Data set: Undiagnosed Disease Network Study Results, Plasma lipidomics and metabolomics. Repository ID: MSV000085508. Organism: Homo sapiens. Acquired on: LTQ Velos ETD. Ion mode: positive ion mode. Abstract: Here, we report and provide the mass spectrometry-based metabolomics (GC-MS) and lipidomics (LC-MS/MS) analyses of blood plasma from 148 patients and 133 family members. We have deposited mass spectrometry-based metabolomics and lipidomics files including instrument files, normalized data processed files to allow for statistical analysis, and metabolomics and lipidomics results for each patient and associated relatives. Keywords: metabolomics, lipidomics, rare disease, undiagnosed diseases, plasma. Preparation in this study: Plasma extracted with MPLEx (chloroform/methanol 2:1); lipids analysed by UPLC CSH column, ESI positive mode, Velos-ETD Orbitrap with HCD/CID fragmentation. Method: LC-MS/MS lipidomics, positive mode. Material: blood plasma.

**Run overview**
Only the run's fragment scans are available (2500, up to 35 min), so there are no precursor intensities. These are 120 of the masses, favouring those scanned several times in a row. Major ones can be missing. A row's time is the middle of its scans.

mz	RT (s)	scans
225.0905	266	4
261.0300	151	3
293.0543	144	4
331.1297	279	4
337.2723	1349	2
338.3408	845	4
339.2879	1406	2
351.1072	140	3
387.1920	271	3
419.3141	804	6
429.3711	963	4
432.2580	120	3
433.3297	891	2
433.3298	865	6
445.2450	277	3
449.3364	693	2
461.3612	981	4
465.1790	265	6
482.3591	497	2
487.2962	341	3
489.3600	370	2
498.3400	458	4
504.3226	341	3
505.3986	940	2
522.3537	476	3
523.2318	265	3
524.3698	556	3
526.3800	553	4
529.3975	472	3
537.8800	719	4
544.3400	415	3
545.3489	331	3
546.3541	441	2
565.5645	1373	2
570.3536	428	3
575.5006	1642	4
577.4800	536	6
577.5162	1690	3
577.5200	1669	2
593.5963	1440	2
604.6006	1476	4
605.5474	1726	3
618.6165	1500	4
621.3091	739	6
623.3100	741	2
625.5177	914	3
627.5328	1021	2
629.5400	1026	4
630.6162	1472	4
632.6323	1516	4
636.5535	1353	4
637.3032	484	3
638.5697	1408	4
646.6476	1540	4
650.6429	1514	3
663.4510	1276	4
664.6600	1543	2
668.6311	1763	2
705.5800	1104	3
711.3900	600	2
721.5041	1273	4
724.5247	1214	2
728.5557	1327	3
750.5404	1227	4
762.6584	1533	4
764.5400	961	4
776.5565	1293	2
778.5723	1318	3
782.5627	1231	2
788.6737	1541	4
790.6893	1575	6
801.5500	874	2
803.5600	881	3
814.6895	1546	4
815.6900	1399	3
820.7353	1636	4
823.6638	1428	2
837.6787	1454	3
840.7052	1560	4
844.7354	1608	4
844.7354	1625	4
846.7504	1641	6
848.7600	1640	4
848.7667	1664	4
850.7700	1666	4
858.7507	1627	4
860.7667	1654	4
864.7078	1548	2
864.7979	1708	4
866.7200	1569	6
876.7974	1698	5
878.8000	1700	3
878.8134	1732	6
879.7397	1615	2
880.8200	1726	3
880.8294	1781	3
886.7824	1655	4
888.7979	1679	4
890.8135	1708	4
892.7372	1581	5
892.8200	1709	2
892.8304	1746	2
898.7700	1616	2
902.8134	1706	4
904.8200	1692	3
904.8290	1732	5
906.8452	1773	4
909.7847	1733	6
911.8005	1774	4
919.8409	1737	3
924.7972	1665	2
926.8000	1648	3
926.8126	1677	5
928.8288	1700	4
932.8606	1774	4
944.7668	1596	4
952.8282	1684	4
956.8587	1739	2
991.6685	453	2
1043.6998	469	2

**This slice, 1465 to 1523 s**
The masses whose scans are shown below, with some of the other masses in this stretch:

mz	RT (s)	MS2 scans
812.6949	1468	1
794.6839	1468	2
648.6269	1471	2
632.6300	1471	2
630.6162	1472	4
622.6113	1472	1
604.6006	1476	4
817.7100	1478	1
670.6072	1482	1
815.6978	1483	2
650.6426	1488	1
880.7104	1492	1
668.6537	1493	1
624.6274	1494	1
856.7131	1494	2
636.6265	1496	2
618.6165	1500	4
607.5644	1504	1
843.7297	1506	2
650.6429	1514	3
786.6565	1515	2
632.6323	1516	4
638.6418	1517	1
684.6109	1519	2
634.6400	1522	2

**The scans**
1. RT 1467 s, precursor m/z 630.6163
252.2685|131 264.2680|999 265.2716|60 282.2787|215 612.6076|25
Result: Composition C42H80NO2+; not identified further. (p = 1.00). Likely class: Sphingolipids.
Fragment ions:
  252.2685 C17H34N+
  264.2680 C18H34N+
  282.2787 C18H36NO+

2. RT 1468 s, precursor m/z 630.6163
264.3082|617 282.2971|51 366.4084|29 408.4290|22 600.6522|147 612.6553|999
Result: Composition C42H80NO2+; not identified further. This scan alone may not settle the call. Much of the strong signal is not assigned to this ion.

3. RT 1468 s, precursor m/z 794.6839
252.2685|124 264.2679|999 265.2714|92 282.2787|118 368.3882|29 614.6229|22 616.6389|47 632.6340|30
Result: Ion C48H92NO7+, likely [M+H-H2O]+ of C48H93NO8; structure open. (p = 0.99).
Fragment ions:
  252.2685 C17H34N+
  264.2679 C18H34N+
  282.2787 C18H36NO+
  616.6389 C42H82NO+ loss of C6H10O6

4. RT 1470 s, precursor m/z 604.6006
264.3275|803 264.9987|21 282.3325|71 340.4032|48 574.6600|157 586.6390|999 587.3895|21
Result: Composition C40H78NO2+; not identified further. This scan alone may not settle the call. Much of the strong signal is not assigned to this ion.

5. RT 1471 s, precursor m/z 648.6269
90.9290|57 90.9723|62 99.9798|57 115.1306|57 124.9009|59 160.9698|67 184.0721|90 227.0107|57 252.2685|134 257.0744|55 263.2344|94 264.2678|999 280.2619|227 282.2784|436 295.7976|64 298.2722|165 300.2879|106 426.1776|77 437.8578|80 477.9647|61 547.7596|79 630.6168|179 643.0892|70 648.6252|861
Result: Fragments are those of a ceramide. Mass fits Cer 18:1;O2/24:1, C42H81NO3, as [M+H]+. Double-bond positions are not determined.
Fragment ions:
  252.2685 C17H34N+
  264.2678 C18H34N+
  280.2619 C18H34NO+
  282.2784 C18H36NO+
  298.2722 C18H36NO2+
  300.2879 C18H38NO2+
  630.6168 C42H80NO2+ loss of H2O
  648.6252 C42H82NO3+ precursor

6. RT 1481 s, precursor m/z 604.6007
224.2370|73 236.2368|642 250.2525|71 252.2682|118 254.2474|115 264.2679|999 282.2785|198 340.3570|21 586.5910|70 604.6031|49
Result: Level 3: Cer 40:1;O2 | C40H79NO3 | [M+H-H2O]+.
Fragment ions:
  224.2370 C15H30N+
  236.2368 C16H30N+
  250.2525 C17H32N+
  252.2682 C17H34N+
  254.2474 C16H32NO+
  264.2679 C18H34N+
  282.2785 C18H36NO+
  586.5910 C40H76NO+ loss of H2O
  604.6031 C40H78NO2+ precursor

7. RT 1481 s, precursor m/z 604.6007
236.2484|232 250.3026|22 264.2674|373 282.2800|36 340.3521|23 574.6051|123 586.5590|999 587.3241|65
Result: ceramide; Cer 18:1;O2/22:0; C40H79NO3; [M+H-H2O]+. Double-bond positions are not determined.
Fragment ions:
  264.2674 C18H34N+

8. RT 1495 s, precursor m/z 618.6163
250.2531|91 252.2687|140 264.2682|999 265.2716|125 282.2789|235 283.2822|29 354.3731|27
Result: Composition C41H80NO2+; not identified further. (p = 1.00).
Fragment ions:
  250.2531 C17H32N+
  252.2687 C17H34N+
  264.2682 C18H34N+
  282.2789 C18H36NO+

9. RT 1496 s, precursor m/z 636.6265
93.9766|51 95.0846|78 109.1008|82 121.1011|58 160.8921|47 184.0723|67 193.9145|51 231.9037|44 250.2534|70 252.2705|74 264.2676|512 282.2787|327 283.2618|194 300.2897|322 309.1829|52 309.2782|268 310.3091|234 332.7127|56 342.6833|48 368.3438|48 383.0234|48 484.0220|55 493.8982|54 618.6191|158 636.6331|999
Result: [M+H]+ of Cer 18:1;O2/23:0, C41H81NO3 (rule-based lipid annotation). Double-bond positions are not determined.
Fragment ions:
  95.0846 C7H11+
  109.1008 C8H13+
  121.1011 C9H13+
  250.2534 C17H32N+
  264.2676 C18H34N+
  282.2787 C18H36NO+
  283.2618 C18H35O2+
  300.2897 C18H38NO2+
  309.2782 C20H37O2+
  310.3091 C20H40NO+
  618.6191 C41H80NO2+ loss of H2O
  636.6331 C41H82NO3+ precursor

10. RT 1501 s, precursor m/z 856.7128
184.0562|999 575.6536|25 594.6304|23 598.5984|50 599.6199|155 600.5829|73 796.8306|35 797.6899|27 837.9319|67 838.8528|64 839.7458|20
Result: Tentative composition C50H99NO7P+. This scan alone may not settle the call.

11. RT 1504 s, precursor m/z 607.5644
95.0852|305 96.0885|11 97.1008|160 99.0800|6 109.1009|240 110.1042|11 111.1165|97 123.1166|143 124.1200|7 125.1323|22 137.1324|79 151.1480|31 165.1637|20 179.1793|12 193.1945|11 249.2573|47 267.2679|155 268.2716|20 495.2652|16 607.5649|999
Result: Composition C39H75O4+; not identified further. (p = 1.00).
Fragment ions:
  95.0852 C7H11+
  97.1008 C7H13+
  109.1009 C8H13+
  111.1165 C8H15+
  123.1166 C9H15+
  125.1323 C9H17+
  137.1324 C10H17+
  151.1480 C11H19+
  165.1637 C12H21+
  179.1793 C13H23+
  249.2573 C18H33+
  267.2679 C18H35O+
  607.5649 C39H75O4+ precursor

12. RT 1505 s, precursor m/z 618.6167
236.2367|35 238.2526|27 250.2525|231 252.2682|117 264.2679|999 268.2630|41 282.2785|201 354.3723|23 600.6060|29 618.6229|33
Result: Comes out with scan 9, and the two masses fit one molecule, C41H81NO3, as [M+H]+ there and [M+H-H2O]+ here. Fragments are those of a ceramide. Mass fits Cer 18:1;O2/23:0, C41H81NO3, as [M+H-H2O]+. Double-bond positions are not determined.
Fragment ions:
  250.2525 C17H32N+
  252.2682 C17H34N+
  264.2679 C18H34N+
  268.2630 C17H34NO+
  282.2785 C18H36NO+
  618.6229 C41H80NO2+ precursor

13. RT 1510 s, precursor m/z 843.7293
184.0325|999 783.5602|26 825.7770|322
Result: Composition C49H100N2O6P+; not identified further. This scan alone may not settle the call.

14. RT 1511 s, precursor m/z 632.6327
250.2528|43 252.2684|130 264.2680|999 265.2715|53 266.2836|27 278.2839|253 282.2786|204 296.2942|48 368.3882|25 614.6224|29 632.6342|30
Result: Composition C42H82NO2+; not identified further. (p = 1.00).
Fragment ions:
  250.2528 C17H32N+
  252.2684 C17H34N+
  264.2680 C18H34N+
  278.2839 C19H36N+
  282.2786 C18H36NO+
  296.2942 C19H38NO+
  632.6342 C42H82NO2+ precursor

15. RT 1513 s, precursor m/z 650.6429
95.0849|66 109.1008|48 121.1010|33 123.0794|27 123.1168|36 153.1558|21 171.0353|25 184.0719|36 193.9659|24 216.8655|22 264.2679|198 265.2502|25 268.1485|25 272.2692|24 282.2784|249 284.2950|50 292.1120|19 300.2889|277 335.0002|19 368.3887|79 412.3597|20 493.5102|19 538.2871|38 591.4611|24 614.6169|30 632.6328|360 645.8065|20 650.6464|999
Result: Cer 18:1;O2/24:0, C42H83NO3, [M+H]+; ceramide by its class-specific fragments.
Fragment ions:
  95.0849 C7H11+
  109.1008 C8H13+
  121.1010 C9H13+
  123.0794 C8H11O+
  123.1168 C9H15+
  264.2679 C18H34N+
  282.2784 C18H36NO+
  284.2950 C18H38NO+
  300.2889 C18H38NO2+
  368.3887 C24H50NO+
  632.6328 C42H82NO2+ loss of H2O
  650.6464 C42H84NO3+ precursor

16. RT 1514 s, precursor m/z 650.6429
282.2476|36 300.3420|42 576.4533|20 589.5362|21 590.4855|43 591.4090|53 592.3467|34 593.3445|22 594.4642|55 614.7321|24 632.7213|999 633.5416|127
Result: Tentative composition C42H84NO3+. Another ion of the same compound would help confirm this.

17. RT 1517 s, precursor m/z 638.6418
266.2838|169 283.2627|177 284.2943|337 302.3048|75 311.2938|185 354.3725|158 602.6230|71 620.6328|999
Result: Likely the lipid Cer 41:0;O2 (C41H83NO3, [M+H]+). (p = 0.81).
Fragment ions:
  266.2838 C18H36N+
  283.2627 C18H35O2+
  284.2943 C18H38NO+
  302.3048 C18H40NO2+
  311.2938 C20H39O2+
  354.3725 C23H48NO+
  602.6230 C41H80NO+ loss of 2 H2O
  620.6328 C41H82NO2+ loss of H2O

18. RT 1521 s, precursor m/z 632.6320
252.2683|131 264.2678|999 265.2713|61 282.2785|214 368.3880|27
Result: Appears at about the same time as scan 15, and the two masses fit one molecule, C42H83NO3, as [M+H]+ there and [M+H-H2O]+ here. Fragments are those of a ceramide. Mass fits Cer 18:1;O2/24:0, C42H83NO3, as [M+H-H2O]+. Double-bond positions are not determined.
Fragment ions:
  252.2683 C17H34N+
  264.2678 C18H34N+
  282.2785 C18H36NO+

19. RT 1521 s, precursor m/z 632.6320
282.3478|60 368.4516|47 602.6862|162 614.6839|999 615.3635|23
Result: Elutes with scan 15, and together they fit one molecule, C42H83NO3, as [M+H]+ there and [M+H-H2O]+ here. The ion is then C42H82NO2+.

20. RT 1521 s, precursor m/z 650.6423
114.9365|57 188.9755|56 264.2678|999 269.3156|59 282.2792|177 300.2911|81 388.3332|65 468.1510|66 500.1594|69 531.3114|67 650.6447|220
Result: The fragments point to ceramide: Cer 18:1;O2/24:0, C42H83NO3, [M+H]+.
Fragment ions:
  264.2678 C18H34N+
  282.2792 C18H36NO+
  650.6447 C42H84NO3+ precursor

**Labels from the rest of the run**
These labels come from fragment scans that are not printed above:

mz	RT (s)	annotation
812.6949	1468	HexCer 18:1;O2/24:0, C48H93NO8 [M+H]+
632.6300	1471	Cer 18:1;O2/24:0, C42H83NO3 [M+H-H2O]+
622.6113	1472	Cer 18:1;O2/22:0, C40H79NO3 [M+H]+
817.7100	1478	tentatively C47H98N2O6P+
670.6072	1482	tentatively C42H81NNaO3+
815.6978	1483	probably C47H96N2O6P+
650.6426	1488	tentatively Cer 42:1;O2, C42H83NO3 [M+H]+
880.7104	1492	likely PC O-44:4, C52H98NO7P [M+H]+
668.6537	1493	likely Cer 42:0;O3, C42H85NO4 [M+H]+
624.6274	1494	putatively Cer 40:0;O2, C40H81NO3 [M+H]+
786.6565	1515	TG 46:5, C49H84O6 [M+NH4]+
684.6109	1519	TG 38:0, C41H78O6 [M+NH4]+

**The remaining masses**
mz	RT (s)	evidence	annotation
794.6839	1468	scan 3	probably C48H93NO8 [M+H-H2O]+
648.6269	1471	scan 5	Cer 18:1;O2/24:1, C42H81NO3 [M+H]+
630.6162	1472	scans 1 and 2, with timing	probably [M+H-H2O]+ of the molecule that gives 648.6269 (Cer 18:1;O2/24:1)
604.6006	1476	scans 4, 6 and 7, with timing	probably [M+H-H2O]+ of the molecule that gives 622.6113 (Cer 18:1;O2/22:0)
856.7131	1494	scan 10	tentatively C50H99NO7P+
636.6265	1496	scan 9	Cer 18:1;O2/23:0, C41H81NO3 [M+H]+
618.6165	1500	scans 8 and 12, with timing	probably [M+H-H2O]+ of the molecule that gives 636.6265 (Cer 18:1;O2/23:0)
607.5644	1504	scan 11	C39H75O4+
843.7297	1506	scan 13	probably C49H100N2O6P+
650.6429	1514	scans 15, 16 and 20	Cer 18:1;O2/24:0, C42H83NO3 [M+H]+
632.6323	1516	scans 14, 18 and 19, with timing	probably [M+H-H2O]+ of the molecule that gives 650.6429 (Cer 18:1;O2/24:0)
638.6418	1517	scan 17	likely Cer 41:0;O2, C41H83NO3 [M+H]+
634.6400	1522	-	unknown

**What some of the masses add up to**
- At 1471 s, 2 masses probably come from one molecule, Cer 18:1;O2/24:1 (C42H81NO3): 648.6269 [M+H]+ and 630.6162 [M+H-H2O]+.
- At 1472 s, 2 masses probably come from one molecule, Cer 18:1;O2/22:0 (C40H79NO3): 622.6113 [M+H]+ and 604.6006 [M+H-H2O]+.
- At 1496 s, 2 masses probably come from one molecule, Cer 18:1;O2/23:0 (C41H81NO3): 636.6265 [M+H]+ and 618.6165 [M+H-H2O]+.
- At 1514 s, 2 masses probably come from one molecule, Cer 18:1;O2/24:0 (C42H83NO3): 650.6429 [M+H]+ and 632.6323 [M+H-H2O]+.